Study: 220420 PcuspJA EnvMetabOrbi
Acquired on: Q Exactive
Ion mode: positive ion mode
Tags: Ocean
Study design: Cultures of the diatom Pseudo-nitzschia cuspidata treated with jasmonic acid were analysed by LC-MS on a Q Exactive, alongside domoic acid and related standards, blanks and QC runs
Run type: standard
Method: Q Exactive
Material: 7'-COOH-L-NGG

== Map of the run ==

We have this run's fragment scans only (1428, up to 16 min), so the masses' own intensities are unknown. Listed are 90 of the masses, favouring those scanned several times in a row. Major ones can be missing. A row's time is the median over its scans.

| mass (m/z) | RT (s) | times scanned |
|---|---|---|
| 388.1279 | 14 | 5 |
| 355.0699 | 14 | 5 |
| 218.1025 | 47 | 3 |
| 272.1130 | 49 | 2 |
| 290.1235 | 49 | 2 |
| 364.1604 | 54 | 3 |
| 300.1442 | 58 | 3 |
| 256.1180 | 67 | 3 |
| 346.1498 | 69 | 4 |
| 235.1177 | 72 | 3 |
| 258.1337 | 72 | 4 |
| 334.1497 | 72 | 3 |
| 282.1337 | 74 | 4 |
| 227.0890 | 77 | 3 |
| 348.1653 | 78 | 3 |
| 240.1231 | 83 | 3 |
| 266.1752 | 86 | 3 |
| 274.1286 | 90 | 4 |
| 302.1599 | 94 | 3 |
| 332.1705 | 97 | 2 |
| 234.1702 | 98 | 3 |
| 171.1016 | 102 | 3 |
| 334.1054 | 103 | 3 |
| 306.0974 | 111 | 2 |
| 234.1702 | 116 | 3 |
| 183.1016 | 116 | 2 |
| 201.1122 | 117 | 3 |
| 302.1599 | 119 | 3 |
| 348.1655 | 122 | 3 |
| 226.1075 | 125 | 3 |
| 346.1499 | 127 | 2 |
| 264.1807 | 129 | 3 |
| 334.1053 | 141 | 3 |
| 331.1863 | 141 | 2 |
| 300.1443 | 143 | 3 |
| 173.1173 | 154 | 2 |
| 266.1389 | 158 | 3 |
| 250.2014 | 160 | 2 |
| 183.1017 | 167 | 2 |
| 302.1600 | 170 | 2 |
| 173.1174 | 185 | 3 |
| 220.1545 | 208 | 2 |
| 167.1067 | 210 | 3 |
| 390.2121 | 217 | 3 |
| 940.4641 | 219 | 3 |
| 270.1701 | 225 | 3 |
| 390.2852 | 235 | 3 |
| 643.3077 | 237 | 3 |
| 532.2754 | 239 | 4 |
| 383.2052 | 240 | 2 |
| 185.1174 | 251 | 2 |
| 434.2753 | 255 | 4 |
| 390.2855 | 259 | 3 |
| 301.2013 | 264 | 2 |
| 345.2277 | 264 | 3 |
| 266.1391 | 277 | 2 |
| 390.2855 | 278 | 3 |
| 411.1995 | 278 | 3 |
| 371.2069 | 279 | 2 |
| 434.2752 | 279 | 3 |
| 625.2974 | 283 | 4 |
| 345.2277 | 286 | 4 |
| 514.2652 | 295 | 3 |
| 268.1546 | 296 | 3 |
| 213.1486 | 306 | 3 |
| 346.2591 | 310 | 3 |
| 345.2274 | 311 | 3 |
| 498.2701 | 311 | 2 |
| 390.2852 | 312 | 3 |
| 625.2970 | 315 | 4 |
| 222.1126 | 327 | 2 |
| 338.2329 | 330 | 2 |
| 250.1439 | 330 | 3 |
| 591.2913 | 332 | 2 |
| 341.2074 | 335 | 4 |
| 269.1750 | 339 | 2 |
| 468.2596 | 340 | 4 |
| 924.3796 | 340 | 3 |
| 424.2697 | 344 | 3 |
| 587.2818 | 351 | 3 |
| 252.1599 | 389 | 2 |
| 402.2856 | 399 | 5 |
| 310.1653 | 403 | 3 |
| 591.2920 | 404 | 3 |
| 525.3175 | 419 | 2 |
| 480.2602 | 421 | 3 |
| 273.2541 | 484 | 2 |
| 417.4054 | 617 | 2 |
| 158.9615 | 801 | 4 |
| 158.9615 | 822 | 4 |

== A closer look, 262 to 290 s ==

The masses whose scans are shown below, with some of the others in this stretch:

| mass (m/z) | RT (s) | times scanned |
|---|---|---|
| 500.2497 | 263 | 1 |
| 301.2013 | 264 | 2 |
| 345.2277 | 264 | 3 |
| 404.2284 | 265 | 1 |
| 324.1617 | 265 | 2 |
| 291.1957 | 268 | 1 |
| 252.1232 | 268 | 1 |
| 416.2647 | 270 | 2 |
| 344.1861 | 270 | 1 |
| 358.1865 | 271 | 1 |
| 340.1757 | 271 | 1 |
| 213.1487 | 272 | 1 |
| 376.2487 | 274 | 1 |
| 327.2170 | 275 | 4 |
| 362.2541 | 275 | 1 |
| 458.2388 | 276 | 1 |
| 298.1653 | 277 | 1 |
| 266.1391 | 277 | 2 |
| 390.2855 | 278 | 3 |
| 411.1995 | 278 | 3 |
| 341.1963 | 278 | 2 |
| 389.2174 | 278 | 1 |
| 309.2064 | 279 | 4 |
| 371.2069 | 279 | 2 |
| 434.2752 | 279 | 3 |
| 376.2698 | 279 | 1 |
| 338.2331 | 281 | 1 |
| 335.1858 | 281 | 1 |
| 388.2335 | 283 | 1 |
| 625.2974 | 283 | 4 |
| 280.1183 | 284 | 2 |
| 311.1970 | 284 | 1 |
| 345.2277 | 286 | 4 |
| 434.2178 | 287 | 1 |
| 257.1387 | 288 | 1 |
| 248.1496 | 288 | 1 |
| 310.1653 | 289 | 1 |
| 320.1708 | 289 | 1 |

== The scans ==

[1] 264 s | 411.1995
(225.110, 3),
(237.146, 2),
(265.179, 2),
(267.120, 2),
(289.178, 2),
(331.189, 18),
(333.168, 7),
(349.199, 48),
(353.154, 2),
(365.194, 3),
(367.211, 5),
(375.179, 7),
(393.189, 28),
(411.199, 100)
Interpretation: C19H32NaO8+; most likely C19H32O8 as [M+Na]+. No structure assigned. Estimated probability 0.94.
Annotated peaks: m/z 225.110 C10H18NaO4+; m/z 237.146 C12H22NaO3+; m/z 289.178 C16H26NaO3+; m/z 331.189 C18H28NaO4+; m/z 333.168 C17H26NaO5+; m/z 349.199 C18H30NaO5+; m/z 365.194 C18H30NaO6+; m/z 393.189 C19H30NaO7+; m/z 411.199 C19H32NaO8+ precursor

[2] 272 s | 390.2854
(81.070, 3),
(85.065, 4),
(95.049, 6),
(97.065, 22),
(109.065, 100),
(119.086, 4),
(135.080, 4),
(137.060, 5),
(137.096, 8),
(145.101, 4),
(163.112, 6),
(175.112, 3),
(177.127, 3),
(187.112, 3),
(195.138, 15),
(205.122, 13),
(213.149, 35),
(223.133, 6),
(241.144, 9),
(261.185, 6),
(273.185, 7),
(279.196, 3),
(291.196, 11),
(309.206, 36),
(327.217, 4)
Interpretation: C20H40NO6+; most likely C20H36O6 as [M+NH4]+. No structure assigned. Estimated probability 0.84.
Annotated peaks: m/z 95.049 C6H7O+; m/z 97.065 C6H9O+; m/z 109.065 C7H9O+; m/z 119.086 C9H11+; m/z 137.060 C8H9O2+; m/z 145.101 C11H13+; m/z 163.112 C11H15O+; m/z 195.138 C12H19O2+; m/z 205.122 C13H17O2+; m/z 213.149 C12H21O3+; m/z 261.185 C17H25O2+; m/z 273.185 C18H25O2+; m/z 291.196 C18H27O3+; m/z 309.206 C18H29O4+

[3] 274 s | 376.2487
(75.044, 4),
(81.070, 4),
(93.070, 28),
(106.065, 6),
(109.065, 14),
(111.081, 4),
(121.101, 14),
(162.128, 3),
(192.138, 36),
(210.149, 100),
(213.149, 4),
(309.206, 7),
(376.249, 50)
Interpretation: Ion formula C22H34NO4+; adduct and structure open. Estimated probability 0.99.
Annotated peaks: m/z 93.070 C7H9+; m/z 106.065 C7H8N+; m/z 109.065 C7H9O+; m/z 111.081 C7H11O+; m/z 192.138 C12H18NO+; m/z 210.149 C12H20NO2+; m/z 309.206 C18H29O4+; m/z 376.249 C22H34NO4+ precursor

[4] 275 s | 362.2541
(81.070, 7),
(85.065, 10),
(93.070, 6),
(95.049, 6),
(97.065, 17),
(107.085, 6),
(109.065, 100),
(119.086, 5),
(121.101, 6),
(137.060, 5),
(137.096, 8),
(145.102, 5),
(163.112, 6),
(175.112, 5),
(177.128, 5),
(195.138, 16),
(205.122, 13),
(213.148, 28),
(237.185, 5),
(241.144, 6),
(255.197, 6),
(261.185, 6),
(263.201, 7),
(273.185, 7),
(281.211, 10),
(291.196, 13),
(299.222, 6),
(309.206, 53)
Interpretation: C18H36NO6+; most likely C18H32O6 as [M+NH4]+. No structure assigned. Estimated probability 0.99.
Candidates for C18H32O6 [M+NH4]+, with the chance of each: delta10-13-PhytoF, CCC1OC(C(O)C=CC(O)CCCCCCCC(=O)O)CC1O, p=15%; delta14-10-PhytoF, CCC(O)C=CC1OC(C(O)CCCCCCCC(=O)O)CC1O, p=11%; FA 18:2+4O, CCC(O)C1CC(O)C(C=CC(O)CCCCCCCC(=O)O)O1, p=6%; delta14-9-PhytoF, CCC(O)C=CC(O)C1CC(O)C(CCCCCCCC(=O)O)O1, p=5%; not listed, p=63%
Annotated peaks: m/z 81.070 C6H9+; m/z 85.065 C5H9O+; m/z 93.070 C7H9+; m/z 95.049 C6H7O+; m/z 97.065 C6H9O+; m/z 107.085 C8H11+; m/z 109.065 C7H9O+; m/z 119.086 C9H11+; m/z 137.060 C8H9O2+; m/z 145.102 C11H13+; m/z 163.112 C11H15O+; m/z 175.112 C12H15O+; m/z 177.128 C12H17O+; m/z 195.138 C12H19O2+; m/z 213.148 C12H21O3+; m/z 237.185 C15H25O2+; m/z 255.197 C15H27O3+; m/z 261.185 C17H25O2+; m/z 263.201 C17H27O2+; m/z 273.185 C18H25O2+; m/z 281.211 C17H29O3+; m/z 291.196 C18H27O3+; m/z 299.222 C17H31O4+; m/z 309.206 C18H29O4+

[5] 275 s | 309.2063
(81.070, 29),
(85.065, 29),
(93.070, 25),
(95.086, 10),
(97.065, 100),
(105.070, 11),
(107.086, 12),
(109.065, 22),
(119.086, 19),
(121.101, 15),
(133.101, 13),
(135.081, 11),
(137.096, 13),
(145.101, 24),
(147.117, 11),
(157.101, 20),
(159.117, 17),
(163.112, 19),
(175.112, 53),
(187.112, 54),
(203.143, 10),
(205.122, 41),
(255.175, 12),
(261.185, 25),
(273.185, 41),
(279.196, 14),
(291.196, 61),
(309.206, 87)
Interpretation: Ion formula C18H29O4+; adduct and structure open. Estimated probability 0.99.
Annotated peaks: m/z 81.070 C6H9+; m/z 85.065 C5H9O+; m/z 93.070 C7H9+; m/z 95.086 C7H11+; m/z 97.065 C6H9O+; m/z 105.070 C8H9+; m/z 107.086 C8H11+; m/z 109.065 C7H9O+; m/z 119.086 C9H11+; m/z 133.101 C10H13+; m/z 135.081 C9H11O+; m/z 145.101 C11H13+; m/z 147.117 C11H15+; m/z 157.101 C12H13+; m/z 159.117 C12H15+; m/z 163.112 C11H15O+; m/z 175.112 C12H15O+; m/z 203.143 C14H19O+; m/z 205.122 C13H17O2+; m/z 255.175 C18H23O+; m/z 261.185 C17H25O2+; m/z 273.185 C18H25O2+; m/z 279.196 C17H27O3+; m/z 291.196 C18H27O3+; m/z 309.206 C18H29O4+ precursor

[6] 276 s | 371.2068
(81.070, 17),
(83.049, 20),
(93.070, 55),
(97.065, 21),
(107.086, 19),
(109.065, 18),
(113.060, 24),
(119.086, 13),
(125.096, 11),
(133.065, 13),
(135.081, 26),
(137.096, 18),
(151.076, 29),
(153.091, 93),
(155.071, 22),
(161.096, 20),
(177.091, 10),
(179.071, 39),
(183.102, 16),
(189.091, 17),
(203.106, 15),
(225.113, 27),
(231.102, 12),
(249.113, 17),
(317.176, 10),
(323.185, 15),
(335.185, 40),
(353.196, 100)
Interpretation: Best ion formula, uncertain: C19H31O7+. Estimated probability 0.85.
Annotated peaks: m/z 81.070 C6H9+; m/z 83.049 C5H7O+; m/z 93.070 C7H9+; m/z 97.065 C6H9O+; m/z 107.086 C8H11+; m/z 109.065 C7H9O+; m/z 113.060 C6H9O2+; m/z 119.086 C9H11+; m/z 125.096 C8H13O+; m/z 133.065 C9H9O+; m/z 135.081 C9H11O+; m/z 151.076 C9H11O2+; m/z 153.091 C9H13O2+; m/z 155.071 C8H11O3+; m/z 161.096 C11H13O+; m/z 177.091 C11H13O2+; m/z 179.071 C10H11O3+; m/z 183.102 C10H15O3+; m/z 189.091 C12H13O2+; m/z 203.106 C13H15O2+; m/z 225.113 C12H17O4+; m/z 317.176 C19H25O4+; m/z 323.185 C18H27O5+; m/z 335.185 C19H27O5+; m/z 353.196 C19H29O6+

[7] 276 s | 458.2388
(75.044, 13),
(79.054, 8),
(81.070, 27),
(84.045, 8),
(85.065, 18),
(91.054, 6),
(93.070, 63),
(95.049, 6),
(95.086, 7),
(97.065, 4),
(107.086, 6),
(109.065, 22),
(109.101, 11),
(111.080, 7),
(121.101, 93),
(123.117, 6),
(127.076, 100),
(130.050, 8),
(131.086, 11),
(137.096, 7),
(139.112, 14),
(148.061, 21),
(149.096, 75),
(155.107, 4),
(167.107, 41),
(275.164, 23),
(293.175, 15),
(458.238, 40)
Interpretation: Best ion formula, uncertain: C22H36NO9+. Estimated probability 0.85.
Annotated peaks: m/z 75.044 C3H7O2+; m/z 79.054 C6H7+; m/z 81.070 C6H9+; m/z 84.045 C4H6NO+; m/z 85.065 C5H9O+; m/z 91.054 C7H7+; m/z 93.070 C7H9+; m/z 95.049 C6H7O+; m/z 95.086 C7H11+; m/z 97.065 C6H9O+; m/z 107.086 C8H11+; m/z 109.065 C7H9O+; m/z 109.101 C8H13+; m/z 111.080 C7H11O+; m/z 123.117 C9H15+; m/z 127.076 C7H11O2+; m/z 130.050 C5H8NO3+; m/z 131.086 C10H11+; m/z 139.112 C9H15O+; m/z 148.061 C5H10NO4+; m/z 149.096 C10H13O+; m/z 155.107 C9H15O2+; m/z 167.107 C10H15O2+; m/z 275.164 C17H23O3+; m/z 293.175 C17H25O4+; m/z 458.238 C22H36NO9+ precursor

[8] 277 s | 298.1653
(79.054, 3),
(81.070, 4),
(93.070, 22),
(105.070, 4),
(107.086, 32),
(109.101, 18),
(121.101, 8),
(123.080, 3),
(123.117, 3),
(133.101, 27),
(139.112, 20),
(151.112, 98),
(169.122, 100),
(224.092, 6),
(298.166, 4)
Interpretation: Ion formula C15H24NO5+; adduct and structure open. Estimated probability 1.00.
Annotated peaks: m/z 93.070 C7H9+; m/z 107.086 C8H11+; m/z 109.101 C8H13+; m/z 133.101 C10H13+; m/z 139.112 C9H15O+; m/z 151.112 C10H15O+; m/z 169.122 C10H17O2+; m/z 224.092 C11H14NO4+; m/z 298.166 C15H24NO5+ precursor

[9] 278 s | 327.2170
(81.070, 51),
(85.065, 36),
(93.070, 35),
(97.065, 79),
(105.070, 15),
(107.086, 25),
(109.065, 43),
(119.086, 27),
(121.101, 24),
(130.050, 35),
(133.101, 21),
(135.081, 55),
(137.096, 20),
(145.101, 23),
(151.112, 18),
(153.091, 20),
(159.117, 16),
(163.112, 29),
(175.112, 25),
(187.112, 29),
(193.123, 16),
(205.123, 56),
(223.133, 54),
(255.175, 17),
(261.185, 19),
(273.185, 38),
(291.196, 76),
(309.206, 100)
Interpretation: Ion formula C18H31O5+; adduct and structure open. Estimated probability 1.00.
Annotated peaks: m/z 81.070 C6H9+; m/z 85.065 C5H9O+; m/z 93.070 C7H9+; m/z 97.065 C6H9O+; m/z 105.070 C8H9+; m/z 107.086 C8H11+; m/z 109.065 C7H9O+; m/z 119.086 C9H11+; m/z 133.101 C10H13+; m/z 135.081 C9H11O+; m/z 145.101 C11H13+; m/z 151.112 C10H15O+; m/z 153.091 C9H13O2+; m/z 159.117 C12H15+; m/z 163.112 C11H15O+; m/z 175.112 C12H15O+; m/z 193.123 C12H17O2+; m/z 223.133 C13H19O3+; m/z 255.175 C18H23O+; m/z 261.185 C17H25O2+; m/z 273.185 C18H25O2+; m/z 291.196 C18H27O3+; m/z 309.206 C18H29O4+

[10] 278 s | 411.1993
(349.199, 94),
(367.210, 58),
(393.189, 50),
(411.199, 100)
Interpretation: C19H32NaO8+; most likely C19H32O8 as [M+Na]+. No structure assigned. Estimated probability 0.94.
Annotated peaks: m/z 349.199 C18H30NaO5+; m/z 367.210 C18H32NaO6+; m/z 393.189 C19H30NaO7+; m/z 411.199 C19H32NaO8+ precursor

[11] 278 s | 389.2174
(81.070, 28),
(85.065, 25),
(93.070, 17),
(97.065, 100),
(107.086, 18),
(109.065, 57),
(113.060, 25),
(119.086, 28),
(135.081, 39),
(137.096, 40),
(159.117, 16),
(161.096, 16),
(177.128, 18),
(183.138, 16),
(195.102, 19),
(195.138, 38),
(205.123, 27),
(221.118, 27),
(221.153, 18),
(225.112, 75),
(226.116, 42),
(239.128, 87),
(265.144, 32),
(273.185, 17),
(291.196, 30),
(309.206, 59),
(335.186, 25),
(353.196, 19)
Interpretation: This mass peaks at the same time as that of scan 1, and together they fit one molecule, C19H32O8, as [M+Na]+ there and [M+H]+ here. That would make the ion C19H33O8+.
Annotated peaks: m/z 81.070 C6H9+; m/z 85.065 C5H9O+; m/z 93.070 C7H9+; m/z 97.065 C6H9O+; m/z 107.086 C8H11+; m/z 109.065 C7H9O+; m/z 113.060 C6H9O2+; m/z 119.086 C9H11+; m/z 135.081 C9H11O+; m/z 159.117 C12H15+; m/z 161.096 C11H13O+; m/z 177.128 C12H17O+; m/z 183.138 C11H19O2+; m/z 195.102 C11H15O3+; m/z 195.138 C12H19O2+; m/z 205.123 C13H17O2+; m/z 221.153 C14H21O2+; m/z 225.112 C12H17O4+; m/z 239.128 C13H19O4+; m/z 273.185 C18H25O2+; m/z 291.196 C18H27O3+; m/z 309.206 C18H29O4+; m/z 335.186 C19H27O5+; m/z 353.196 C19H29O6+

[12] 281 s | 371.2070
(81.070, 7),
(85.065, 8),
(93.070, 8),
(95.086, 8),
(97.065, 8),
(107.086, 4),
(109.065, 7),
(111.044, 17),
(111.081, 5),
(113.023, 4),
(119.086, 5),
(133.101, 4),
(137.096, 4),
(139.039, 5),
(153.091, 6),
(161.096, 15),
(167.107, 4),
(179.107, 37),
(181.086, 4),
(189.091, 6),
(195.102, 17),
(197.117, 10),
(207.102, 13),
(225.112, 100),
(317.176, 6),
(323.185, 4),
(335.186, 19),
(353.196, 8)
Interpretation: Ion formula C19H31O7+; adduct and structure open. Estimated probability 0.99.
Annotated peaks: m/z 81.070 C6H9+; m/z 85.065 C5H9O+; m/z 93.070 C7H9+; m/z 95.086 C7H11+; m/z 97.065 C6H9O+; m/z 107.086 C8H11+; m/z 109.065 C7H9O+; m/z 111.044 C6H7O2+; m/z 111.081 C7H11O+; m/z 113.023 C5H5O3+; m/z 119.086 C9H11+; m/z 133.101 C10H13+; m/z 139.039 C7H7O3+; m/z 153.091 C9H13O2+; m/z 161.096 C11H13O+; m/z 167.107 C10H15O2+; m/z 179.107 C11H15O2+; m/z 181.086 C10H13O3+; m/z 189.091 C12H13O2+; m/z 195.102 C11H15O3+; m/z 197.117 C11H17O3+; m/z 207.102 C12H15O3+; m/z 225.112 C12H17O4+; m/z 317.176 C19H25O4+; m/z 323.185 C18H27O5+; m/z 335.186 C19H27O5+; m/z 353.196 C19H29O6+

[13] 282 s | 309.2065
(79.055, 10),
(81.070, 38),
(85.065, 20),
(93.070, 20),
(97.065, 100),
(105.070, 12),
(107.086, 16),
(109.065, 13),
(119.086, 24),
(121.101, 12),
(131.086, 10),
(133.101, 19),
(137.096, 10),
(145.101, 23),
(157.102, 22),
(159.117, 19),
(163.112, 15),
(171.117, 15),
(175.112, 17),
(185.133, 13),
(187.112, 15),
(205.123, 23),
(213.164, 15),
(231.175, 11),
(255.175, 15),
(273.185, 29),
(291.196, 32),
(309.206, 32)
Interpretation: Ion formula C18H29O4+; adduct and structure open. Estimated probability 0.99.
Annotated peaks: m/z 79.055 C6H7+; m/z 81.070 C6H9+; m/z 85.065 C5H9O+; m/z 93.070 C7H9+; m/z 97.065 C6H9O+; m/z 105.070 C8H9+; m/z 107.086 C8H11+; m/z 109.065 C7H9O+; m/z 119.086 C9H11+; m/z 131.086 C10H11+; m/z 133.101 C10H13+; m/z 145.101 C11H13+; m/z 157.102 C12H13+; m/z 159.117 C12H15+; m/z 163.112 C11H15O+; m/z 175.112 C12H15O+; m/z 205.123 C13H17O2+; m/z 213.164 C16H21+; m/z 231.175 C16H23O+; m/z 255.175 C18H23O+; m/z 273.185 C18H25O2+; m/z 291.196 C18H27O3+; m/z 309.206 C18H29O4+ precursor

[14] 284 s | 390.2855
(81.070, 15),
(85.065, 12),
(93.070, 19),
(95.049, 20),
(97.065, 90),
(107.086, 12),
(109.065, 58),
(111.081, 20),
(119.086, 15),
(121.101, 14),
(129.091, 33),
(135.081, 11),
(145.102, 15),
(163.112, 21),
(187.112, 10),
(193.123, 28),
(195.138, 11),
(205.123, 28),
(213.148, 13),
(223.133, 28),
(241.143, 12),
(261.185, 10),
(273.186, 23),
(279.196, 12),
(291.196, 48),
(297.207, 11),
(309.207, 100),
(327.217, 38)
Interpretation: C20H40NO6+; most likely C20H36O6 as [M+NH4]+. No structure assigned. Estimated probability 0.96.
Annotated peaks: m/z 81.070 C6H9+; m/z 85.065 C5H9O+; m/z 93.070 C7H9+; m/z 95.049 C6H7O+; m/z 97.065 C6H9O+; m/z 107.086 C8H11+; m/z 109.065 C7H9O+; m/z 111.081 C7H11O+; m/z 119.086 C9H11+; m/z 129.091 C7H13O2+; m/z 135.081 C9H11O+; m/z 145.102 C11H13+; m/z 163.112 C11H15O+; m/z 187.112 C13H15O+; m/z 193.123 C12H17O2+; m/z 195.138 C12H19O2+; m/z 205.123 C13H17O2+; m/z 213.148 C12H21O3+; m/z 261.185 C17H25O2+; m/z 273.186 C18H25O2+; m/z 279.196 C17H27O3+; m/z 291.196 C18H27O3+; m/z 297.207 C17H29O4+; m/z 309.207 C18H29O4+; m/z 327.217 C18H31O5+

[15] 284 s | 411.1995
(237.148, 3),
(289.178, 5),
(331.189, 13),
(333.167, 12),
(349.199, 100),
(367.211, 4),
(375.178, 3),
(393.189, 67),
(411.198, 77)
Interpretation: C19H32NaO8+; most likely C19H32O8 as [M+Na]+. No structure assigned. Estimated probability 0.95.
Annotated peaks: m/z 289.178 C16H26NaO3+; m/z 331.189 C18H28NaO4+; m/z 333.167 C17H26NaO5+; m/z 349.199 C18H30NaO5+; m/z 393.189 C19H30NaO7+; m/z 411.198 C19H32NaO8+ precursor

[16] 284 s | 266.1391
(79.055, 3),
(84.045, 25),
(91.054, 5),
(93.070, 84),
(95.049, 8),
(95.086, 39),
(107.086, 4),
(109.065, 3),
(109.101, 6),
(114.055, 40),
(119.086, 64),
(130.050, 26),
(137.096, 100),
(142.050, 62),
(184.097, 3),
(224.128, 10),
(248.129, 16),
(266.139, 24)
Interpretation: Ion formula C14H20NO4+; adduct and structure open. Estimated probability 1.00.
Annotated peaks: m/z 84.045 C4H6NO+; m/z 91.054 C7H7+; m/z 93.070 C7H9+; m/z 95.049 C6H7O+; m/z 95.086 C7H11+; m/z 107.086 C8H11+; m/z 109.101 C8H13+; m/z 114.055 C5H8NO2+; m/z 119.086 C9H11+; m/z 130.050 C5H8NO3+; m/z 142.050 C6H8NO3+; m/z 224.128 C12H18NO3+; m/z 248.129 C14H18NO3+; m/z 266.139 C14H20NO4+ precursor

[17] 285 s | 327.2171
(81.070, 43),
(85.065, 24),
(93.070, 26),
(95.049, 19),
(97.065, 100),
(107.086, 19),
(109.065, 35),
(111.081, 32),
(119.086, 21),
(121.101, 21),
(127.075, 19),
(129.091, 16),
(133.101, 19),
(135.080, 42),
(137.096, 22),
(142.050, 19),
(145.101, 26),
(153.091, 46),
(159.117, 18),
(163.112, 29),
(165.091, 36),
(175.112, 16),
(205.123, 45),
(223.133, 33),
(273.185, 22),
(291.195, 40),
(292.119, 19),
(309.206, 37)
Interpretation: Ion formula C18H31O5+; adduct and structure open. Estimated probability 1.00.
Annotated peaks: m/z 81.070 C6H9+; m/z 85.065 C5H9O+; m/z 93.070 C7H9+; m/z 95.049 C6H7O+; m/z 97.065 C6H9O+; m/z 107.086 C8H11+; m/z 109.065 C7H9O+; m/z 111.081 C7H11O+; m/z 119.086 C9H11+; m/z 127.075 C7H11O2+; m/z 129.091 C7H13O2+; m/z 133.101 C10H13+; m/z 135.080 C9H11O+; m/z 145.101 C11H13+; m/z 153.091 C9H13O2+; m/z 159.117 C12H15+; m/z 163.112 C11H15O+; m/z 165.091 C10H13O2+; m/z 175.112 C12H15O+; m/z 223.133 C13H19O3+; m/z 273.185 C18H25O2+; m/z 291.195 C18H27O3+; m/z 309.206 C18H29O4+

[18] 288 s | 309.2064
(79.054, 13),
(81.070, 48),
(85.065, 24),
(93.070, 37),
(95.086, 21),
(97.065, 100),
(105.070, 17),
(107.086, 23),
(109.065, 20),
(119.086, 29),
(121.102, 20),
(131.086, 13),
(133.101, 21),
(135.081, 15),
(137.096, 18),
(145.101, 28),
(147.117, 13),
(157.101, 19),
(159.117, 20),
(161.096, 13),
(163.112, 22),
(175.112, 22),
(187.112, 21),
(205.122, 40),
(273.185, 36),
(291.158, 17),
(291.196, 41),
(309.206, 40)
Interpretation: Ion formula C18H29O4+; adduct and structure open. Estimated probability 0.99.
Annotated peaks: m/z 79.054 C6H7+; m/z 81.070 C6H9+; m/z 85.065 C5H9O+; m/z 93.070 C7H9+; m/z 95.086 C7H11+; m/z 97.065 C6H9O+; m/z 105.070 C8H9+; m/z 107.086 C8H11+; m/z 109.065 C7H9O+; m/z 119.086 C9H11+; m/z 131.086 C10H11+; m/z 133.101 C10H13+; m/z 135.081 C9H11O+; m/z 145.101 C11H13+; m/z 147.117 C11H15+; m/z 157.101 C12H13+; m/z 159.117 C12H15+; m/z 161.096 C11H13O+; m/z 163.112 C11H15O+; m/z 175.112 C12H15O+; m/z 205.122 C13H17O2+; m/z 273.185 C18H25O2+; m/z 291.196 C18H27O3+; m/z 309.206 C18H29O4+ precursor

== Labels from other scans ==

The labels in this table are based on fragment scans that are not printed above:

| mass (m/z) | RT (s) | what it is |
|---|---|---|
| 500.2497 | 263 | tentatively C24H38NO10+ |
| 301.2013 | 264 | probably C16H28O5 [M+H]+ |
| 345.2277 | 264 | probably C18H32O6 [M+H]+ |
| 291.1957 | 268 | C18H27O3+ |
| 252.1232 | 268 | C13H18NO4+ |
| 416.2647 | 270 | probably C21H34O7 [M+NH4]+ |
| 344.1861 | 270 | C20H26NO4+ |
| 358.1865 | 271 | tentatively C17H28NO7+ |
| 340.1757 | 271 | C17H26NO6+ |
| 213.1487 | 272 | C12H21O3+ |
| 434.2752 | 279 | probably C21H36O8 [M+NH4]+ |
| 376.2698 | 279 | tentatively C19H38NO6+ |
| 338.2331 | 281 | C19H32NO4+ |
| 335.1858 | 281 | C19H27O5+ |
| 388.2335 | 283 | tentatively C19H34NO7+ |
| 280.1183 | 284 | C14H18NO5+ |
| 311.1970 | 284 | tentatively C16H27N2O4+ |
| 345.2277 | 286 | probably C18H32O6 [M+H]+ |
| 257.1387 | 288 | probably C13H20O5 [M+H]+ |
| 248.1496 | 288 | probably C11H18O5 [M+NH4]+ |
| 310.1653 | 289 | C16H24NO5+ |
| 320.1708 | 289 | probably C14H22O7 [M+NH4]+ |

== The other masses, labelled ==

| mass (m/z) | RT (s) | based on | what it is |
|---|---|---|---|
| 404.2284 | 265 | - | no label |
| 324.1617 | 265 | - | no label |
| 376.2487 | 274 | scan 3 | C22H34NO4+ |
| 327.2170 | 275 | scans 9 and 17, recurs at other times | C18H31O5+ (perhaps background, or a peak's tail) |
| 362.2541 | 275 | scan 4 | probably C18H32O6 [M+NH4]+ |
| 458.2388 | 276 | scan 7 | tentatively C22H36NO9+ |
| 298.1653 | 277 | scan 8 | C15H24NO5+ |
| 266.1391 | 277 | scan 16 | C14H20NO4+ |
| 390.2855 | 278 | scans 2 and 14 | probably C20H36O6 [M+NH4]+ |
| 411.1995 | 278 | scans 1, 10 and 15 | probably C19H32O8 [M+Na]+ |
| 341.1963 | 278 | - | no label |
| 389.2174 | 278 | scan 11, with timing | probably [M+H]+ of the molecule that gives 411.1995 (C19H32O8) |
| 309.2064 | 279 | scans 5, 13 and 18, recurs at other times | C18H29O4+ (perhaps background, or a peak's tail) |
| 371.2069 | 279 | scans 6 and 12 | tentatively C19H31O7+ |
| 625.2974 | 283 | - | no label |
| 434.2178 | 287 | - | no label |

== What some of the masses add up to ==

- At 278 s, 2 masses probably come from one molecule, C19H32O8: 411.1995 [M+Na]+ and 389.2174 [M+H]+.